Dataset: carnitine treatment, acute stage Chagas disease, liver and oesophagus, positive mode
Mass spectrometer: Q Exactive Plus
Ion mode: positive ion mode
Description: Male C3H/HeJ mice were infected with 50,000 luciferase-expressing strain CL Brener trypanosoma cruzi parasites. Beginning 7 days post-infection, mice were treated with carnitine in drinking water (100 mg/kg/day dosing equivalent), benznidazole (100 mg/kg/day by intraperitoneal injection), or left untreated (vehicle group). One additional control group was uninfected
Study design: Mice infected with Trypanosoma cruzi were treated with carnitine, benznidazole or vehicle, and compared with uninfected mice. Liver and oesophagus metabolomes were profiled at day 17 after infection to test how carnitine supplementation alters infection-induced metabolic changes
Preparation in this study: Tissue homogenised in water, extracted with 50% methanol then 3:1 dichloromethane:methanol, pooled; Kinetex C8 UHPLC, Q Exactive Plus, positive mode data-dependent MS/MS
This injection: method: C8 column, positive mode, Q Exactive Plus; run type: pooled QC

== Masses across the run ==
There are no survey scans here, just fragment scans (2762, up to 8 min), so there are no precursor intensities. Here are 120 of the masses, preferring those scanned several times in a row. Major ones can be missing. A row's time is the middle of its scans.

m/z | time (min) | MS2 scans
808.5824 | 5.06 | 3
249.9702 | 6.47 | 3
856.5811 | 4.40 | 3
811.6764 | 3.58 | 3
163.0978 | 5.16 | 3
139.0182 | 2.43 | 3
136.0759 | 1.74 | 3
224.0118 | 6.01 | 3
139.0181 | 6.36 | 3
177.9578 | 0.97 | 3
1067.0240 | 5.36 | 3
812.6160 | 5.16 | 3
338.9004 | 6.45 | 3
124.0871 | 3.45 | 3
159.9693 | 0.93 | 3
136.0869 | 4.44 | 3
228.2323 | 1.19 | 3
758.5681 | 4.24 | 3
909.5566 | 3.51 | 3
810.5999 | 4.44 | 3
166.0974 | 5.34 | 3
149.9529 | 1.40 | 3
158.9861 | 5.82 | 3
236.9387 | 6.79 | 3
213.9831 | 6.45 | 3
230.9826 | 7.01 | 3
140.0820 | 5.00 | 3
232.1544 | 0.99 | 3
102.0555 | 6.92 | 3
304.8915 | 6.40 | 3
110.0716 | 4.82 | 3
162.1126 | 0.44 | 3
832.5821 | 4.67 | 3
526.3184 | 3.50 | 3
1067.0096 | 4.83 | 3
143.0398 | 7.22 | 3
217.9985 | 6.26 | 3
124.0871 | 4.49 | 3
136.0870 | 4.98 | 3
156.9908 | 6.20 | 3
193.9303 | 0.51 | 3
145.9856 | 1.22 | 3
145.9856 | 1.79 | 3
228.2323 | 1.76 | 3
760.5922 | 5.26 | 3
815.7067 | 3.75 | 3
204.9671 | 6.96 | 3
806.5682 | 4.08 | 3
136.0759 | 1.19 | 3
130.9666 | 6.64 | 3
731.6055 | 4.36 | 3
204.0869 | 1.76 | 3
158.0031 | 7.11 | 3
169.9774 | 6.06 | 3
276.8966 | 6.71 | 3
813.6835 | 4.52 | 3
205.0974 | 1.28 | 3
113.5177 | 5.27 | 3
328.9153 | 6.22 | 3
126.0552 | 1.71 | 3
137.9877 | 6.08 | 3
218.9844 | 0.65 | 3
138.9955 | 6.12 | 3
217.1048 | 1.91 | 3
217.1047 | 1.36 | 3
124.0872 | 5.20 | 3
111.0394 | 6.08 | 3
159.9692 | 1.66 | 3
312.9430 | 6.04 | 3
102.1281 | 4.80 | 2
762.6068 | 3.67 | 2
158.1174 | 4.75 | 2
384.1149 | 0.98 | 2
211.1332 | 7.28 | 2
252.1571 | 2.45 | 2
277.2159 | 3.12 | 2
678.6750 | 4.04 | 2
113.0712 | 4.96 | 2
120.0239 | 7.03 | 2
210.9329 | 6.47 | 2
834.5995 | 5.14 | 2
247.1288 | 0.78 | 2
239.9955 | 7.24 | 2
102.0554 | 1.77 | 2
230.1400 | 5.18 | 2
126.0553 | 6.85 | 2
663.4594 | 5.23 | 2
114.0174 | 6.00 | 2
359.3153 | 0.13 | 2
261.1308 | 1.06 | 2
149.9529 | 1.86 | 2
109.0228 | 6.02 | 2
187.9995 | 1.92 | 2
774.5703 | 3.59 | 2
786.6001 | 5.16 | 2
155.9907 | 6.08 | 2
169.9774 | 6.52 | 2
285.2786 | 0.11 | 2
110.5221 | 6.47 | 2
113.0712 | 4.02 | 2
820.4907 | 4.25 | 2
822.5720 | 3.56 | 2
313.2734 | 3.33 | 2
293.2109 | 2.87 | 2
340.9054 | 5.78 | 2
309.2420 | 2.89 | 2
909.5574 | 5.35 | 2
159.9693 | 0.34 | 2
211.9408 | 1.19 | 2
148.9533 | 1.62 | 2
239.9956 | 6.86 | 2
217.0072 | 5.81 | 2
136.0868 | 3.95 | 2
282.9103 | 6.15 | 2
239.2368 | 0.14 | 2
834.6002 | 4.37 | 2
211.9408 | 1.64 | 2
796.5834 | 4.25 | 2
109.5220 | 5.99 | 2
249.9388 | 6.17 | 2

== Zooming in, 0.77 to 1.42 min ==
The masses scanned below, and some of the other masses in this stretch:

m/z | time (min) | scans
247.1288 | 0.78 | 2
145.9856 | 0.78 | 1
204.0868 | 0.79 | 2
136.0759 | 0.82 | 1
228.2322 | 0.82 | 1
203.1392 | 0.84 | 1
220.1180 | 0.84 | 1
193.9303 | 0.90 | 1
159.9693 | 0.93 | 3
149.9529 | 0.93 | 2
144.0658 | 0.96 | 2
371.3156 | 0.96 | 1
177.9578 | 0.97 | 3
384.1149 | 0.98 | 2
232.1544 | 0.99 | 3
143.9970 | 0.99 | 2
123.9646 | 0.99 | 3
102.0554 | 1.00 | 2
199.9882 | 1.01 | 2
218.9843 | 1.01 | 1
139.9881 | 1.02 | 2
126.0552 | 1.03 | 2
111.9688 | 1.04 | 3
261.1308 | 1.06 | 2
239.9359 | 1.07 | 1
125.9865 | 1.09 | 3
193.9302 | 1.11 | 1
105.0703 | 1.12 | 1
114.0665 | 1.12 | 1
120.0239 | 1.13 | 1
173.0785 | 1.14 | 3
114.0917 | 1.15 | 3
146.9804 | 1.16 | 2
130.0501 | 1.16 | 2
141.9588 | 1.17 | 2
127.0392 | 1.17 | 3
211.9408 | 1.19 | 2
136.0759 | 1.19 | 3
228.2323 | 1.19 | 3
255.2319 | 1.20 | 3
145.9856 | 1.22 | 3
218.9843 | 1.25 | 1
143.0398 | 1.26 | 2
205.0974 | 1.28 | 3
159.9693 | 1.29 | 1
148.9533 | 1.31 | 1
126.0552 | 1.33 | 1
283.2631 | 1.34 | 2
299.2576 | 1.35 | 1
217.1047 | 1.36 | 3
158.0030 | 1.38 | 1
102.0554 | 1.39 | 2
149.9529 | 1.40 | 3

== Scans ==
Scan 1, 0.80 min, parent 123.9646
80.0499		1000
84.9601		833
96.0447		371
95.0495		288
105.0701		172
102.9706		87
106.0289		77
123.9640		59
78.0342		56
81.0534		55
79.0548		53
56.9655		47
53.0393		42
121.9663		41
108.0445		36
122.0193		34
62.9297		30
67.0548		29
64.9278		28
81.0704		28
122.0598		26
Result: No confident match or formula.

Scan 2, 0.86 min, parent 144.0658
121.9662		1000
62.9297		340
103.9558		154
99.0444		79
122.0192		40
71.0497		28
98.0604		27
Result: The ion is C6H10NO3+. A better scan would help confirm this. Some main peaks are unassigned, so the spectrum may be mixed.

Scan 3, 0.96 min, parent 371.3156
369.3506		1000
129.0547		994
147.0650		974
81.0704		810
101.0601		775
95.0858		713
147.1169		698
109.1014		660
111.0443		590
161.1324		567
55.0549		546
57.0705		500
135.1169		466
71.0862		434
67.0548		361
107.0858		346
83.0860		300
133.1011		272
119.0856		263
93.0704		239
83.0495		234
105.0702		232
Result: By mass alone: 161.1324 C12H17+, 147.1169 C11H15+, 135.1169 C10H15+, 133.1011 C10H13+, 119.0856 C9H11+, 109.1014 C8H13+, 107.0858 C8H11+, 105.0702 C8H9+, 95.0858 C7H11+, 93.0704 C7H9+, 83.0860 C6H11+, 83.0495 C5H7O+, 81.0704 C6H9+, 71.0862 C5H11+, 67.0548 C5H7+, 57.0705 C4H9+, 55.0549 C4H7+.

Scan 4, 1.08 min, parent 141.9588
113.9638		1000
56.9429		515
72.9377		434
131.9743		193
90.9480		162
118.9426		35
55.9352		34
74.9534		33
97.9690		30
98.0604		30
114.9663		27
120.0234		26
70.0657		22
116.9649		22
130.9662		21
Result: Likely inorganic or metal-containing ion. (p = 0.80)

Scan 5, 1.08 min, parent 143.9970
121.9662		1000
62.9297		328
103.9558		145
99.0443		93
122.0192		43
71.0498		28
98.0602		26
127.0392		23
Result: Likely inorganic or metal-containing ion. (p = 0.80)

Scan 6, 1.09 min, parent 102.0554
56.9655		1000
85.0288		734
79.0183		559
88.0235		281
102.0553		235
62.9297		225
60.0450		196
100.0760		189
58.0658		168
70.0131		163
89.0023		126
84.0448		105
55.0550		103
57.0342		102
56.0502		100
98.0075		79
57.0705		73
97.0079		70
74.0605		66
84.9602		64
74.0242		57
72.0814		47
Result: Best ion formula, uncertain: C4H8NO2+. Some main peaks are unassigned, so the spectrum may be mixed.

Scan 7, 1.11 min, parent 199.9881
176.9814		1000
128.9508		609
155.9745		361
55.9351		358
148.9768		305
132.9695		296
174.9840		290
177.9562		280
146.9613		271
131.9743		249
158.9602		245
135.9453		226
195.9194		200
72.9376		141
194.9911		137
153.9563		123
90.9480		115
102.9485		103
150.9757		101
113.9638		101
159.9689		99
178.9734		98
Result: Likely inorganic or metal-containing ion. (p = 0.80)

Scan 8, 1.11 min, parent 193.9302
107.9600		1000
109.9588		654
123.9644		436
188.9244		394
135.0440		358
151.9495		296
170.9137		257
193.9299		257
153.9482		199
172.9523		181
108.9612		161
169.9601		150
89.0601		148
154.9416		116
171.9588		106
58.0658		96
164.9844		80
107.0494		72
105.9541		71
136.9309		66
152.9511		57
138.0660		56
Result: Likely inorganic or metal-containing ion. (p = 0.80)

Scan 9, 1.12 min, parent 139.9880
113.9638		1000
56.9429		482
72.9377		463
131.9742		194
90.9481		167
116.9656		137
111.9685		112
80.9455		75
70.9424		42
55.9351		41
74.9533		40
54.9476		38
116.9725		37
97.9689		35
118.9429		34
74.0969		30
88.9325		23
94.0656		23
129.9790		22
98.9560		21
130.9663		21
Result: Likely inorganic or metal-containing ion. (p = 0.80)

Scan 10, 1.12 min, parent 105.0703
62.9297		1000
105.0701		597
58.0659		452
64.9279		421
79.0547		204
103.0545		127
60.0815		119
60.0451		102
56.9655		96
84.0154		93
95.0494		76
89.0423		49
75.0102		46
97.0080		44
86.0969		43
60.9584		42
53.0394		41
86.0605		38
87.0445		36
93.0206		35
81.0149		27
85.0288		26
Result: Best ion formula, uncertain: C8H9+. May be an in-source fragment. Some main peaks are unassigned, so the spectrum may be mixed.

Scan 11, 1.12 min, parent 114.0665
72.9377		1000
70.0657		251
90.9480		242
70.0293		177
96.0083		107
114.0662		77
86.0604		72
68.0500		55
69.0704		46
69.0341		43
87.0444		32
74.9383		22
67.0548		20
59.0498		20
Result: Best ion formula, uncertain: C4H8N3O+.

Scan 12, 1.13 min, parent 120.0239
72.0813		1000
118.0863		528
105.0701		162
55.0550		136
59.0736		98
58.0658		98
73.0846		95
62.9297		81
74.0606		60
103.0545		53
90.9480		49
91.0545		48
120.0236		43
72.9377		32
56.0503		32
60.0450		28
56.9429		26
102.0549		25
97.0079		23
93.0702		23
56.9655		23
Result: By mass alone: 55.0550 C4H7+.

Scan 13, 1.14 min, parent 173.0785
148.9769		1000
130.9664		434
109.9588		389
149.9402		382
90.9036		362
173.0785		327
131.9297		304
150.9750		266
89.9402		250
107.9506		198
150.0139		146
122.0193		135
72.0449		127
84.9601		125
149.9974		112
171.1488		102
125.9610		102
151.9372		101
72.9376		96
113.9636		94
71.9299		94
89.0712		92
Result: Best ion formula, uncertain: C6H14NaO4+. The call may need more than this one scan. Some main peaks are unassigned, so the spectrum may be mixed.

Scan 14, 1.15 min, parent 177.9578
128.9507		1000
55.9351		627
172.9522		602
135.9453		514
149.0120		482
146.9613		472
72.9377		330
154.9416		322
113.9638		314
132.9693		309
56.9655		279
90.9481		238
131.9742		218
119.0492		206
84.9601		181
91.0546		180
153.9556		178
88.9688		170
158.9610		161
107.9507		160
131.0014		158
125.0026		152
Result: No annotation.

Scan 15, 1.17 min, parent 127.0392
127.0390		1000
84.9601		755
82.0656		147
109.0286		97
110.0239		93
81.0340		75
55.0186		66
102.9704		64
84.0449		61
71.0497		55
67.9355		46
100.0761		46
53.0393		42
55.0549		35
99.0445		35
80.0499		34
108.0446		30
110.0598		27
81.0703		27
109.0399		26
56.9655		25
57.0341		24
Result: Best ion formula, uncertain: C6H7O3+. A better scan would help confirm this.

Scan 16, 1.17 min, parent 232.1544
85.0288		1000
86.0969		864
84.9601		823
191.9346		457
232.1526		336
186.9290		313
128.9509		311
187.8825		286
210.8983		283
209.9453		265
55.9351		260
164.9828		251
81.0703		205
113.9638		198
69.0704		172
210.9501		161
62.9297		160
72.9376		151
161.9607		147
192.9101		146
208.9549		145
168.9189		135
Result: Best ion formula, uncertain: C11H22NO4+. Some main peaks are unassigned, so the spectrum may be mixed.

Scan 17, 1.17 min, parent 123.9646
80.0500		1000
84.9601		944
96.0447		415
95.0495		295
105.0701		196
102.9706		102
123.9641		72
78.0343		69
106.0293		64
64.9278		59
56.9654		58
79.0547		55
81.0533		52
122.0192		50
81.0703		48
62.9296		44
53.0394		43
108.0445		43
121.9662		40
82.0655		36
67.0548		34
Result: No confident match or formula.

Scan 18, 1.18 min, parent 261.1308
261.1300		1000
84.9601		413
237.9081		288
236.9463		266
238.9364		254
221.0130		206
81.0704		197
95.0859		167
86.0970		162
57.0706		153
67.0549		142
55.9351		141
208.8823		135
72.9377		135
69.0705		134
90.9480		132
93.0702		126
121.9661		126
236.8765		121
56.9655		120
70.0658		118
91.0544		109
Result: By mass alone: 95.0859 C7H11+, 93.0702 C7H9+, 91.0544 C7H7+, 86.0970 C5H12N+, 81.0704 C6H9+, 69.0705 C5H9+, 67.0549 C5H7+, 57.0706 C4H9+. Commonly read as 91.0544 (benzyl or tropylium), 86.0970 (leucine or isoleucine immonium), though other structures fit.

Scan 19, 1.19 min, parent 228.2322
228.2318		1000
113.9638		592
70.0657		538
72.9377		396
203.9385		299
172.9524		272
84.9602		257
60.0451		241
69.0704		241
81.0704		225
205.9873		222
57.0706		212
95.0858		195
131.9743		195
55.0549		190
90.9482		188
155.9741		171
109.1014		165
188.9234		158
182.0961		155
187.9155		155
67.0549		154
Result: Best ion formula, uncertain: C14H30NO+.

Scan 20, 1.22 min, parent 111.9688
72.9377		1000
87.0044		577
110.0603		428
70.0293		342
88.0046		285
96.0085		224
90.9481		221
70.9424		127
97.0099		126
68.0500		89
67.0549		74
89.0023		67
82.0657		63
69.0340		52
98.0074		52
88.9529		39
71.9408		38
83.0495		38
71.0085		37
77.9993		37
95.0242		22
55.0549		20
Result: No confident match or formula.

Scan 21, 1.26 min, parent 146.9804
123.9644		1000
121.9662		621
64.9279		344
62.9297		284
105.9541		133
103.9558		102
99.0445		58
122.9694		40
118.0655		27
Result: Likely inorganic or metal-containing ion. (p = 0.80)

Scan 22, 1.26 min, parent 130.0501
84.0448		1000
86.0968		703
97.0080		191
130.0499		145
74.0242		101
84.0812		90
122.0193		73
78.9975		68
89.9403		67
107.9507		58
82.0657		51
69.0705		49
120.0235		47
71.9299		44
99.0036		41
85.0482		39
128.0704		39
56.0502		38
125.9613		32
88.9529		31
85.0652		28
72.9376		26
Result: [M+H]+ of C5H7NO3; probably Pyroglutamic acid, O=C1CCC(C(=O)O)N1 or a near isomer. (p = 0.77).
Assigned peaks: m/z 130.0499 C5H8NO3+ precursor; m/z 84.0448 C4H6NO+; m/z 74.0242 C2H4NO2+
Ranked candidates for C5H7NO3 [M+H]+: Pyroglutamic acid, O=C1CCC(C(=O)O)N1, p=0.39; 4-hydroxy-2,3-dihydro-1H-pyrrole-2-carboxylic acid, O=C(O)C1CC(O)=CN1, p=0.03; not listed, p=0.58

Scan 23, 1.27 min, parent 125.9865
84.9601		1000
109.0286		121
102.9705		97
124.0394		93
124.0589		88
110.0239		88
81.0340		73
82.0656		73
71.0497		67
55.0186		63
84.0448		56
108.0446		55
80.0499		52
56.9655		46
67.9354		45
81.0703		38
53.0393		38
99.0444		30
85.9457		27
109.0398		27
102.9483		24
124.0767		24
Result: Probably not a sample metabolite as such: calcium adduct ion, CaC3H4NO2+. (p = 0.65)

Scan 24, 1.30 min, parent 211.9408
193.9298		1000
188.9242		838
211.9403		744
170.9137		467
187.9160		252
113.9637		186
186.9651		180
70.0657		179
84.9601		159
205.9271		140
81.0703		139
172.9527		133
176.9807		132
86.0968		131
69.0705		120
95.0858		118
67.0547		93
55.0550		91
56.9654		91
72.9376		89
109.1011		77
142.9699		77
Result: Losses from the precursor: H2O to 193.9298, H3PO4 to 113.9637.

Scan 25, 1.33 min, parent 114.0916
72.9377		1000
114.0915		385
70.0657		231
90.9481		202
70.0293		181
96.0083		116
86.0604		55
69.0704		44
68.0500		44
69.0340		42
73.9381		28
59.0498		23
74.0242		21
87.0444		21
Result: C6H12NO+; most likely C6H11NO as [M+H]+. No structure assigned.

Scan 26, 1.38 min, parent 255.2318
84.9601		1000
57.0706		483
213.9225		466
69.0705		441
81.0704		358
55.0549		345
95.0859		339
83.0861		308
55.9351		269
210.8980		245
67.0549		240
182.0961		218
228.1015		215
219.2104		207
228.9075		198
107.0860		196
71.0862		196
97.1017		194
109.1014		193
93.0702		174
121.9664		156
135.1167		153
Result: The ion is C16H31O2+. Some main peaks are unassigned, so the spectrum may be mixed.

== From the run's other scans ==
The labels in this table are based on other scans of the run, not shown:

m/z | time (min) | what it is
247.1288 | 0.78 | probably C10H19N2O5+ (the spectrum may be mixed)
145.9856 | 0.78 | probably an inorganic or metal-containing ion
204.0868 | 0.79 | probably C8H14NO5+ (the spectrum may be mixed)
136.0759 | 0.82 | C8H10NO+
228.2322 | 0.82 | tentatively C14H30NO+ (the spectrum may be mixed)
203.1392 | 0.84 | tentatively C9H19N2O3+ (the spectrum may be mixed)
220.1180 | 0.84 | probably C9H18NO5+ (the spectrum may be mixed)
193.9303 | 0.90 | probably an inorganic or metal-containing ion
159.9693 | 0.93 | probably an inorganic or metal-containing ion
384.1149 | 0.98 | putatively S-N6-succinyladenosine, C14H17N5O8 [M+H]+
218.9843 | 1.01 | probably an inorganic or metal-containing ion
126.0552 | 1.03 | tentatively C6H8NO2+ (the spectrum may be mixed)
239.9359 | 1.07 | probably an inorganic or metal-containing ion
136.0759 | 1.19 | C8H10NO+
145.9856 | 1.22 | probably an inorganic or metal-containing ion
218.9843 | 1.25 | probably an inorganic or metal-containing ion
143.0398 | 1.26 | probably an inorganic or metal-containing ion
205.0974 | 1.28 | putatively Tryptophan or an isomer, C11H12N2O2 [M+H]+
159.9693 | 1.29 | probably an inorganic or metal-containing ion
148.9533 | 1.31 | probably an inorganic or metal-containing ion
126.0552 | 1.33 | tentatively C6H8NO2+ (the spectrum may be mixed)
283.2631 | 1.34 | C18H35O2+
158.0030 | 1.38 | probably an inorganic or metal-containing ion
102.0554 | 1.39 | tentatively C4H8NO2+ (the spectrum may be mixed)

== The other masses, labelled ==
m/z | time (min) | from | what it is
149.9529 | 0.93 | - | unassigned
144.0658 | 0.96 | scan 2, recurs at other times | probably C6H10NO3+ (the spectrum may be mixed) (perhaps background, or a peak's tail)
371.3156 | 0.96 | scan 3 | unassigned
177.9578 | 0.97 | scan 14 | unassigned
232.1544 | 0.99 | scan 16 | tentatively C11H22NO4+ (the spectrum may be mixed)
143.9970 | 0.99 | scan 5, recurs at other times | probably an inorganic or metal-containing ion (perhaps background, or a peak's tail)
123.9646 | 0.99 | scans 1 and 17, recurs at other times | unassigned (perhaps background, or a peak's tail)
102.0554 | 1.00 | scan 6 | tentatively C4H8NO2+ (the spectrum may be mixed)
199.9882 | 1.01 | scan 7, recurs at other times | probably an inorganic or metal-containing ion (perhaps background, or a peak's tail)
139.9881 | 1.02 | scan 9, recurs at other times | probably an inorganic or metal-containing ion (perhaps background, or a peak's tail)
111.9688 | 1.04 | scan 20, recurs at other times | unassigned (perhaps background, or a peak's tail)
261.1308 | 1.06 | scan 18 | unassigned
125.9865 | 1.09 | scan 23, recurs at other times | probably a calcium adduct ion (perhaps background, or a peak's tail)
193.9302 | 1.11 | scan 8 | probably an inorganic or metal-containing ion
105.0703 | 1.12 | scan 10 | tentatively C8H9+ (the spectrum may be mixed)
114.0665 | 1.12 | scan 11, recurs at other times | tentatively C4H8N3O+ (perhaps background, or a peak's tail)
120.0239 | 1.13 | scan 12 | unassigned
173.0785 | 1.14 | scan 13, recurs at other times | tentatively C6H14NaO4+ (the spectrum may be mixed) (perhaps background, or a peak's tail)
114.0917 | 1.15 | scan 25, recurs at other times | probably C6H11NO [M+H]+ (perhaps background, or a peak's tail)
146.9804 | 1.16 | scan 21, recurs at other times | probably an inorganic or metal-containing ion (perhaps background, or a peak's tail)
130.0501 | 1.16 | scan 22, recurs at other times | likely Pyroglutamic acid or an isomer, C5H7NO3 [M+H]+ (perhaps background, or a peak's tail)
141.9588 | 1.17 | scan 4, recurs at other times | probably an inorganic or metal-containing ion (perhaps background, or a peak's tail)
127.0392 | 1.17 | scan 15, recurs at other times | tentatively C6H7O3+ (perhaps background, or a peak's tail)
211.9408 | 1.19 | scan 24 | unassigned
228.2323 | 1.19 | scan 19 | tentatively C14H30NO+
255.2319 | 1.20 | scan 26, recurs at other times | probably C16H31O2+ (the spectrum may be mixed) (perhaps background, or a peak's tail)
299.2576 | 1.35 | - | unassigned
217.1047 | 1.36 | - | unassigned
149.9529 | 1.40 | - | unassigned